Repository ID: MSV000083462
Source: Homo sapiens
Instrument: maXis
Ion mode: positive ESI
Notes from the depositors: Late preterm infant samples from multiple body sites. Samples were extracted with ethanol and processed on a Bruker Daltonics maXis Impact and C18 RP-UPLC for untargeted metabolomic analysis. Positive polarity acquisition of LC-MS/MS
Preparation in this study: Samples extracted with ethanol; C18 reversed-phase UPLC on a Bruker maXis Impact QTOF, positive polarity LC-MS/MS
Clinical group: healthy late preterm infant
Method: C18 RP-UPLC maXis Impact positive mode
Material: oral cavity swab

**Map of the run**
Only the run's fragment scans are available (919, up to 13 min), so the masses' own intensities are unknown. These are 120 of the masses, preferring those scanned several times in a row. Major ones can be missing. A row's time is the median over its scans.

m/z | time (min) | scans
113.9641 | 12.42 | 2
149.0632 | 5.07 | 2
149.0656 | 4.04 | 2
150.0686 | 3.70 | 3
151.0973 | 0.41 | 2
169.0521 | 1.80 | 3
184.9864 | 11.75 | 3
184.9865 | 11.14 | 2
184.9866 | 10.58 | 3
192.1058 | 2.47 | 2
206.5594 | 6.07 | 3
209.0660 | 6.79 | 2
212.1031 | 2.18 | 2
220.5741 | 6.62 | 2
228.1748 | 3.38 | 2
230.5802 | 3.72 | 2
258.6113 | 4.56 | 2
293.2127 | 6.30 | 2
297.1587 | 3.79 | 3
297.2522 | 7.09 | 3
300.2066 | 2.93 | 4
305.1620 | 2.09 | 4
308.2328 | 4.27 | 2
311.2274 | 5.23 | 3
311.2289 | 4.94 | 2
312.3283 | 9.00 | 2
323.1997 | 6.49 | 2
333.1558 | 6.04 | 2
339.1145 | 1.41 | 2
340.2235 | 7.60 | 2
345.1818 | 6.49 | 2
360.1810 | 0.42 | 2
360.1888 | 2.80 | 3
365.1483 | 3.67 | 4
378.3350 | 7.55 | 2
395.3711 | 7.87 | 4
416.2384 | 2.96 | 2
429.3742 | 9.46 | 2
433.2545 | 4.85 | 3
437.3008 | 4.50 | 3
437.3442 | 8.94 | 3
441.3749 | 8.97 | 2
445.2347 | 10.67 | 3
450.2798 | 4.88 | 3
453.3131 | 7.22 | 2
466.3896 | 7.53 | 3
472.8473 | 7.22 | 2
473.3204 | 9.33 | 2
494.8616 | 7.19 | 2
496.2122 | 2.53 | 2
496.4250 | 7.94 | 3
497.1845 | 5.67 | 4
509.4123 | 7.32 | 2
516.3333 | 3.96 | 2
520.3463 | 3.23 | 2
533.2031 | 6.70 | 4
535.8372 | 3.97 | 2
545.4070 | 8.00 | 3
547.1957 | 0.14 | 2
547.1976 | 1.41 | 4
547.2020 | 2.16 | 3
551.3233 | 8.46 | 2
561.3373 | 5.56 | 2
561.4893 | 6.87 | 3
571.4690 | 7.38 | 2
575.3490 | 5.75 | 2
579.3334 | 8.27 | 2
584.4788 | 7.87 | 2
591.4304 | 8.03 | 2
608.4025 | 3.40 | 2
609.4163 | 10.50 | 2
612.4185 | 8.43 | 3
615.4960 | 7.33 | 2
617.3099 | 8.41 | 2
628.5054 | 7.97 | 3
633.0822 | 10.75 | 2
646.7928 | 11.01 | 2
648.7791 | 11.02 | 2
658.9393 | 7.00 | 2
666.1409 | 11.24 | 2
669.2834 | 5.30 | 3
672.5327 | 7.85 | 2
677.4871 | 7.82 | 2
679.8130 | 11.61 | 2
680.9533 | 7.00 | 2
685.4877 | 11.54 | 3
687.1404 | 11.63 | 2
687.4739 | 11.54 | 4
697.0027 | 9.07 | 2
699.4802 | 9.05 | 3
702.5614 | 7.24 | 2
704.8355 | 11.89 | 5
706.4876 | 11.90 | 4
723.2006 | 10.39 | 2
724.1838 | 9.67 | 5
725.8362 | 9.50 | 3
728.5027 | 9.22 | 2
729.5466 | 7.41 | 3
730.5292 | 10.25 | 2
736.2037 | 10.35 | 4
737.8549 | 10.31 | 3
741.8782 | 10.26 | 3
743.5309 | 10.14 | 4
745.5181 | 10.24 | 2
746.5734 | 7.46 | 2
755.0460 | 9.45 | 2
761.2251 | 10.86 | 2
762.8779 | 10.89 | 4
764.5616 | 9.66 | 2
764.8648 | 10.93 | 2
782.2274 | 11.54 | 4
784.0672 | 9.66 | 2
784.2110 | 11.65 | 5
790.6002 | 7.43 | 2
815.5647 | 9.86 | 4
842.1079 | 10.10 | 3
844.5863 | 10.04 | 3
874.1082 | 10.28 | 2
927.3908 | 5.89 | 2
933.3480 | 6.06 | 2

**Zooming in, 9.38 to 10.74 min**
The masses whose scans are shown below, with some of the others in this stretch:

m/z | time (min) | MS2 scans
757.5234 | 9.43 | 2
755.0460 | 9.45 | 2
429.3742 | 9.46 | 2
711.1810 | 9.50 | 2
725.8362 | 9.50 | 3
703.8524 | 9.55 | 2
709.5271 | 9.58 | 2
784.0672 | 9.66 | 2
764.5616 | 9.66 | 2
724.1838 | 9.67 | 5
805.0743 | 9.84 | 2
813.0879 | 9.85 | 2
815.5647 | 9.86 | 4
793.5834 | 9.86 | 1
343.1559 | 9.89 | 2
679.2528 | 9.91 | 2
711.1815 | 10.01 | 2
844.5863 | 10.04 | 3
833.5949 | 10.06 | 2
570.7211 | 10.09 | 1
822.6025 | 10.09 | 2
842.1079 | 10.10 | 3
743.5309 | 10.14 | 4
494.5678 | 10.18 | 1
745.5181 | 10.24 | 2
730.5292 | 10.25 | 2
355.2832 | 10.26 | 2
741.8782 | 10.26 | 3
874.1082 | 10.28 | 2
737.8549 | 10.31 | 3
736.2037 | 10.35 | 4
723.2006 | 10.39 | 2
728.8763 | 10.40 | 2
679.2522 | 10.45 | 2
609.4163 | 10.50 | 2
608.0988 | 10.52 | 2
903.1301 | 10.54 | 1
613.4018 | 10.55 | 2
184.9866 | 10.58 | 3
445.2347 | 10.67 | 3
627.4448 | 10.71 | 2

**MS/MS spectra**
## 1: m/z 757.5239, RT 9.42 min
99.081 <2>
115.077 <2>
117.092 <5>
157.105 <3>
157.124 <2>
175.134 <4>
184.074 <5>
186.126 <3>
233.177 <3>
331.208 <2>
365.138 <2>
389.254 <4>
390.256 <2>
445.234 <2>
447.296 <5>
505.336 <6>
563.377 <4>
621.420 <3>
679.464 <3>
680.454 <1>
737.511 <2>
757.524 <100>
Tentative composition C42H75N2NaO6P+. This ion alone may not settle the call. Estimated probability 0.86.
Peaks: 99.081 C6H11O+ | 115.077 C6H11O2+ | 117.092 C6H13O2+ | 157.124 C9H17O2+ | 186.126 C11H17NNa+ | 757.524 C42H75N2NaO6P+ precursor

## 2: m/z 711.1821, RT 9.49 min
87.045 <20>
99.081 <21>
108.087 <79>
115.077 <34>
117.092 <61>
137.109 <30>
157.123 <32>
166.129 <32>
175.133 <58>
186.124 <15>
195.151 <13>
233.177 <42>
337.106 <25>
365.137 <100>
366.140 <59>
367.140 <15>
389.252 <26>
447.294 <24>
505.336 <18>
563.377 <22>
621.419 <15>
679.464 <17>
Low-mass fragments fit 137.109 C8H13N2+, 87.045 C4H7O2+. No formula scored well. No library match.

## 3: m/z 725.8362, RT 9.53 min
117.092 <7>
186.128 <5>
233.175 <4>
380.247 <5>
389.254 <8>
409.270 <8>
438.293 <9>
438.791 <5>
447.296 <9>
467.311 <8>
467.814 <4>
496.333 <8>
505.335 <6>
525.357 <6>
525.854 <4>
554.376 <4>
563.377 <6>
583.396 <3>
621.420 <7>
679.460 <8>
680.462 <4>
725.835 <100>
No formula scored well. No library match.

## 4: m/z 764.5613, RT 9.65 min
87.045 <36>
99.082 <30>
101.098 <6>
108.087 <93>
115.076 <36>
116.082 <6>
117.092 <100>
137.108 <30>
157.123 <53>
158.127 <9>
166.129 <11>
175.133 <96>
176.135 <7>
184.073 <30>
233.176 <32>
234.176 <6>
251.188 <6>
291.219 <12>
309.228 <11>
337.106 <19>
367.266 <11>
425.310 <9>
Probably PC O-36:6, C44H78NO7P, as [M+H]+. This scan alone may not settle the call. Estimated probability 0.70.
Peaks: 87.045 C4H7O2+ | 99.082 C6H11O+ | 101.098 C6H13O+ | 115.076 C6H11O2+ | 117.092 C6H13O2+ | 157.123 C9H17O2+ | 175.133 C9H19O3+ | 184.073 C5H15NO4P+ | 233.176 C12H25O4+ | 425.310 C28H41O3+

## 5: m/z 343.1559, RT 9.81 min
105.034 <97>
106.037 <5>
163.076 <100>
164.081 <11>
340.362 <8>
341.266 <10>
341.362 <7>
[M+H]+ of C20H22O5; best candidate, uncertain: Di(propylene glycol) dibenzoate, CC(COCC(C)OC(=O)c1ccccc1)OC(=O)c1ccccc1. Estimated probability 0.60. Class: Benzene and substituted derivatives.
Chance of each structure for C20H22O5 [M+H]+: Di(propylene glycol) dibenzoate, CC(COCC(C)OC(=O)c1ccccc1)OC(=O)c1ccccc1: 60% | 2-(2-benzoyloxypropoxy)propyl benzoate, CC(COC(=O)c1ccccc1)OCC(C)OC(=O)c1ccccc1: 11% | 3-(3-benzoyloxypropoxy)propyl benzoate, O=C(OCCCOCCCOC(=O)c1ccccc1)c1ccccc1: 10% | 2-(1-benzoyloxypropan-2-yloxy)propyl benzoate, CC(COC(=O)c1ccccc1)OC(C)COC(=O)c1ccccc1: 9% | something else: 10%
Peaks: 105.034 C7H5O+ | 163.076 C10H11O2+ loss of C10H12O3

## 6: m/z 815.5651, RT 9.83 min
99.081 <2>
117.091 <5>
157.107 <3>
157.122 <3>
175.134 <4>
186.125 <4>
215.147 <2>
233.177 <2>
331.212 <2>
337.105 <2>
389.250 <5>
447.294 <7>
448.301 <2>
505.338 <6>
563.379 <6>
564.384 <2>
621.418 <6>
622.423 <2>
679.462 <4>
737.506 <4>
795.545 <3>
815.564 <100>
Tentative composition C46H81NaO8P+. This ion alone may not settle the call. Estimated probability 0.75.
Peaks: 99.081 C6H11O+ | 117.091 C6H13O2+ | 157.122 C9H17O2+ | 175.134 C9H19O3+ | 233.177 C12H25O4+ | 505.338 C28H51NaO4P+ | 563.379 C31H57NaO5P+ | 737.506 C40H75NaO8P+ loss of C6H6 | 815.564 C46H81NaO8P+ precursor

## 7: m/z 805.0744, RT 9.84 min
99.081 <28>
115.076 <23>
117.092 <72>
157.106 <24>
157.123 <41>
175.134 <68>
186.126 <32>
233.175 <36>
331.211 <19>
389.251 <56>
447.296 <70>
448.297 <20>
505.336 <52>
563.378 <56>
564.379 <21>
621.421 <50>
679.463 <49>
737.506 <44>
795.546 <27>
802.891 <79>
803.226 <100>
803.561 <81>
No formula scored well. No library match.

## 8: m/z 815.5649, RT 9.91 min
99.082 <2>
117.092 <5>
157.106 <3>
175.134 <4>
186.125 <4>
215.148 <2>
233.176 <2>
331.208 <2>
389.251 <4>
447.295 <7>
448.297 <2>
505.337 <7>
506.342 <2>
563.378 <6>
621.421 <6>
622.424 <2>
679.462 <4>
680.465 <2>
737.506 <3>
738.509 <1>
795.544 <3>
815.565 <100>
Tentative composition C46H81NaO8P+. This ion alone may not settle the call. Estimated probability 0.86.
Peaks: 99.082 C6H11O+ | 117.092 C6H13O2+ | 175.134 C9H19O3+ | 233.176 C12H25O4+ | 505.337 C28H51NaO4P+ | 737.506 C40H75NaO8P+ loss of C6H6 | 815.565 C46H81NaO8P+ precursor

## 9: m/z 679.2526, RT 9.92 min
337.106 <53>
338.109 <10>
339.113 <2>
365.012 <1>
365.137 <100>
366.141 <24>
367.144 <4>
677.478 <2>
Ranked ion formulas (unconfirmed): C40H39O10+ 0.20. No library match.

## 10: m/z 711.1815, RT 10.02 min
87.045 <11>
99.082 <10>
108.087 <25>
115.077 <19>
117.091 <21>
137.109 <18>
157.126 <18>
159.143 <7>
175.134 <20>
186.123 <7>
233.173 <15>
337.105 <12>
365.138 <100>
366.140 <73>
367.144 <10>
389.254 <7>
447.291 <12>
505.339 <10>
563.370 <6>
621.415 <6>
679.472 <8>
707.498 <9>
Low-mass fragments fit 137.109 C8H13N2+, 87.045 C4H7O2+. No formula scored well. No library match.

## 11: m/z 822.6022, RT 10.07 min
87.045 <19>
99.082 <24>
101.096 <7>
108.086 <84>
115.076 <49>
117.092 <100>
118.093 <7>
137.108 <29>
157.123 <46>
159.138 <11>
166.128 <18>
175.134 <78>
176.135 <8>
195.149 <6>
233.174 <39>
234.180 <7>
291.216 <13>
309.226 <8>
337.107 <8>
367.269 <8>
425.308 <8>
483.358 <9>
Low-mass fragments fit 137.108 C8H13N2+, 87.045 C4H7O2+. No formula scored well. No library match.

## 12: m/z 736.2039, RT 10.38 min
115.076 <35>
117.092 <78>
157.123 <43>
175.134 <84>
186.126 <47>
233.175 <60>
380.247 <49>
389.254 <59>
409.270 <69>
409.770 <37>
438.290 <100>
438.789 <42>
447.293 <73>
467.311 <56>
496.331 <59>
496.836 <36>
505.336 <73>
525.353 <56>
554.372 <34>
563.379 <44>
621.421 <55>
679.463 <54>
No formula scored well. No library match.

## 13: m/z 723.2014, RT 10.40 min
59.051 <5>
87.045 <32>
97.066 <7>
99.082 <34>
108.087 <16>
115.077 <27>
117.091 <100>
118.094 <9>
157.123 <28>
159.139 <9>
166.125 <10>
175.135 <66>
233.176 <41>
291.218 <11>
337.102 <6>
Low-mass fragments fit 115.077 C6H11O2+, 87.045 C4H7O2+. Ranked ion formulas (unconfirmed): C29H39O21+ 0.49. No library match.

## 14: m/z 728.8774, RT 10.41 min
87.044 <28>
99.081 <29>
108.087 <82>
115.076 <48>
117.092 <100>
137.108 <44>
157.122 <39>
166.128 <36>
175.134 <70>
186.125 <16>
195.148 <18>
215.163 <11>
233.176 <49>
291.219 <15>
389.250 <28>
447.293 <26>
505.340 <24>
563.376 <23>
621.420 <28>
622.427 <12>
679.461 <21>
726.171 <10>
Low-mass fragments fit 137.108 C8H13N2+, 87.044 C4H7O2+. No formula scored well. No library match.

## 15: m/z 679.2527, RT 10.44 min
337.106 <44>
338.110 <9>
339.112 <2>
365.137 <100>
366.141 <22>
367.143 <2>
Ranked ion formulas (unconfirmed): C40H39O10+ 0.16. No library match.

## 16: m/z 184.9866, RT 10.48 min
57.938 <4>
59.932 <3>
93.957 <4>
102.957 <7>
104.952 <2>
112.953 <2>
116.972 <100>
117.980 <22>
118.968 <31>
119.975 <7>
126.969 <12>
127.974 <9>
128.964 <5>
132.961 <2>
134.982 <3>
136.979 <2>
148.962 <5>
Likely inorganic or metal-containing ion. Estimated probability 0.80.

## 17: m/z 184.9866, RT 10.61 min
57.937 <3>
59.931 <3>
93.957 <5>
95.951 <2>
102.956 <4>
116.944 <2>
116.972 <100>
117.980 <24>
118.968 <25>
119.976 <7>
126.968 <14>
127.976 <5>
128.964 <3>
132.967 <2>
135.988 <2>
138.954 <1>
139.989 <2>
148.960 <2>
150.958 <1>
Likely inorganic or metal-containing ion. Estimated probability 0.80.

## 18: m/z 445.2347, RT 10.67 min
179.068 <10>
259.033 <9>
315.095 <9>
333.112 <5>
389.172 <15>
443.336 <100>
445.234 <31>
Tentative composition C20H39NaO7P+. Much of the strong signal is not assigned to this ion.

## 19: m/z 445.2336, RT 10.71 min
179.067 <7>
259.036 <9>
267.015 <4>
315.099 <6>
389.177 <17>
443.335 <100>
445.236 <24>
The ion is C20H39NaO7P+. This ion alone may not settle the call. Much of the strong signal is not assigned to this ion.

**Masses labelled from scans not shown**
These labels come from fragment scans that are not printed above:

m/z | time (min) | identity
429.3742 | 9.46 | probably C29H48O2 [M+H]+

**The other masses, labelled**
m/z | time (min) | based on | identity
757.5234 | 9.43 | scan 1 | tentatively C42H75N2NaO6P+
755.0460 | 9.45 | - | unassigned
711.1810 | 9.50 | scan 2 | unassigned
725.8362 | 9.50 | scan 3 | unassigned
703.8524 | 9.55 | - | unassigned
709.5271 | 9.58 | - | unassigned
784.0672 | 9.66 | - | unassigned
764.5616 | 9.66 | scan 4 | likely PC O-36:6, C44H78NO7P [M+H]+
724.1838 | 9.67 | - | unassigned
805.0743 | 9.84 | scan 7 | unassigned
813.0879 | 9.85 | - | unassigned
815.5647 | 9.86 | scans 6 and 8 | tentatively C46H81NaO8P+
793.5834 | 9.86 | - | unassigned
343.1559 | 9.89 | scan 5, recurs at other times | tentatively Di(propylene glycol) dibenzoate, C20H22O5 [M+H]+, usually a lab contaminant (perhaps background, or a peak's tail)
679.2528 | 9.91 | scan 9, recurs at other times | unassigned (perhaps background, or a peak's tail)
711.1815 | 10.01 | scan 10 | unassigned
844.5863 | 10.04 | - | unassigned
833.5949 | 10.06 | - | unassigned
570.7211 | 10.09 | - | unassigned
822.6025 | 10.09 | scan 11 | unassigned
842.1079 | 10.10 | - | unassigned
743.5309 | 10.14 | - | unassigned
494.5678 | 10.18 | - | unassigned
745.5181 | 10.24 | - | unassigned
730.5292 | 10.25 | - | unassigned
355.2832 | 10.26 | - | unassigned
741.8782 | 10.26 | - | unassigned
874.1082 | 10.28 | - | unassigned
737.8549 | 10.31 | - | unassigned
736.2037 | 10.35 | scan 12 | unassigned
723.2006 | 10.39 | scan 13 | unassigned
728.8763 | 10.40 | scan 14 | unassigned
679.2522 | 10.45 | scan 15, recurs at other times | unassigned (perhaps background, or a peak's tail)
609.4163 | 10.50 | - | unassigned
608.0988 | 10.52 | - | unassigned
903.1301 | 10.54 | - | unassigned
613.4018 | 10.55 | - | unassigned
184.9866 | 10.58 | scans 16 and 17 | probably an inorganic or metal-containing ion
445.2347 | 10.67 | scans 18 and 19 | tentatively C20H39NaO7P+ (the spectrum may be mixed)
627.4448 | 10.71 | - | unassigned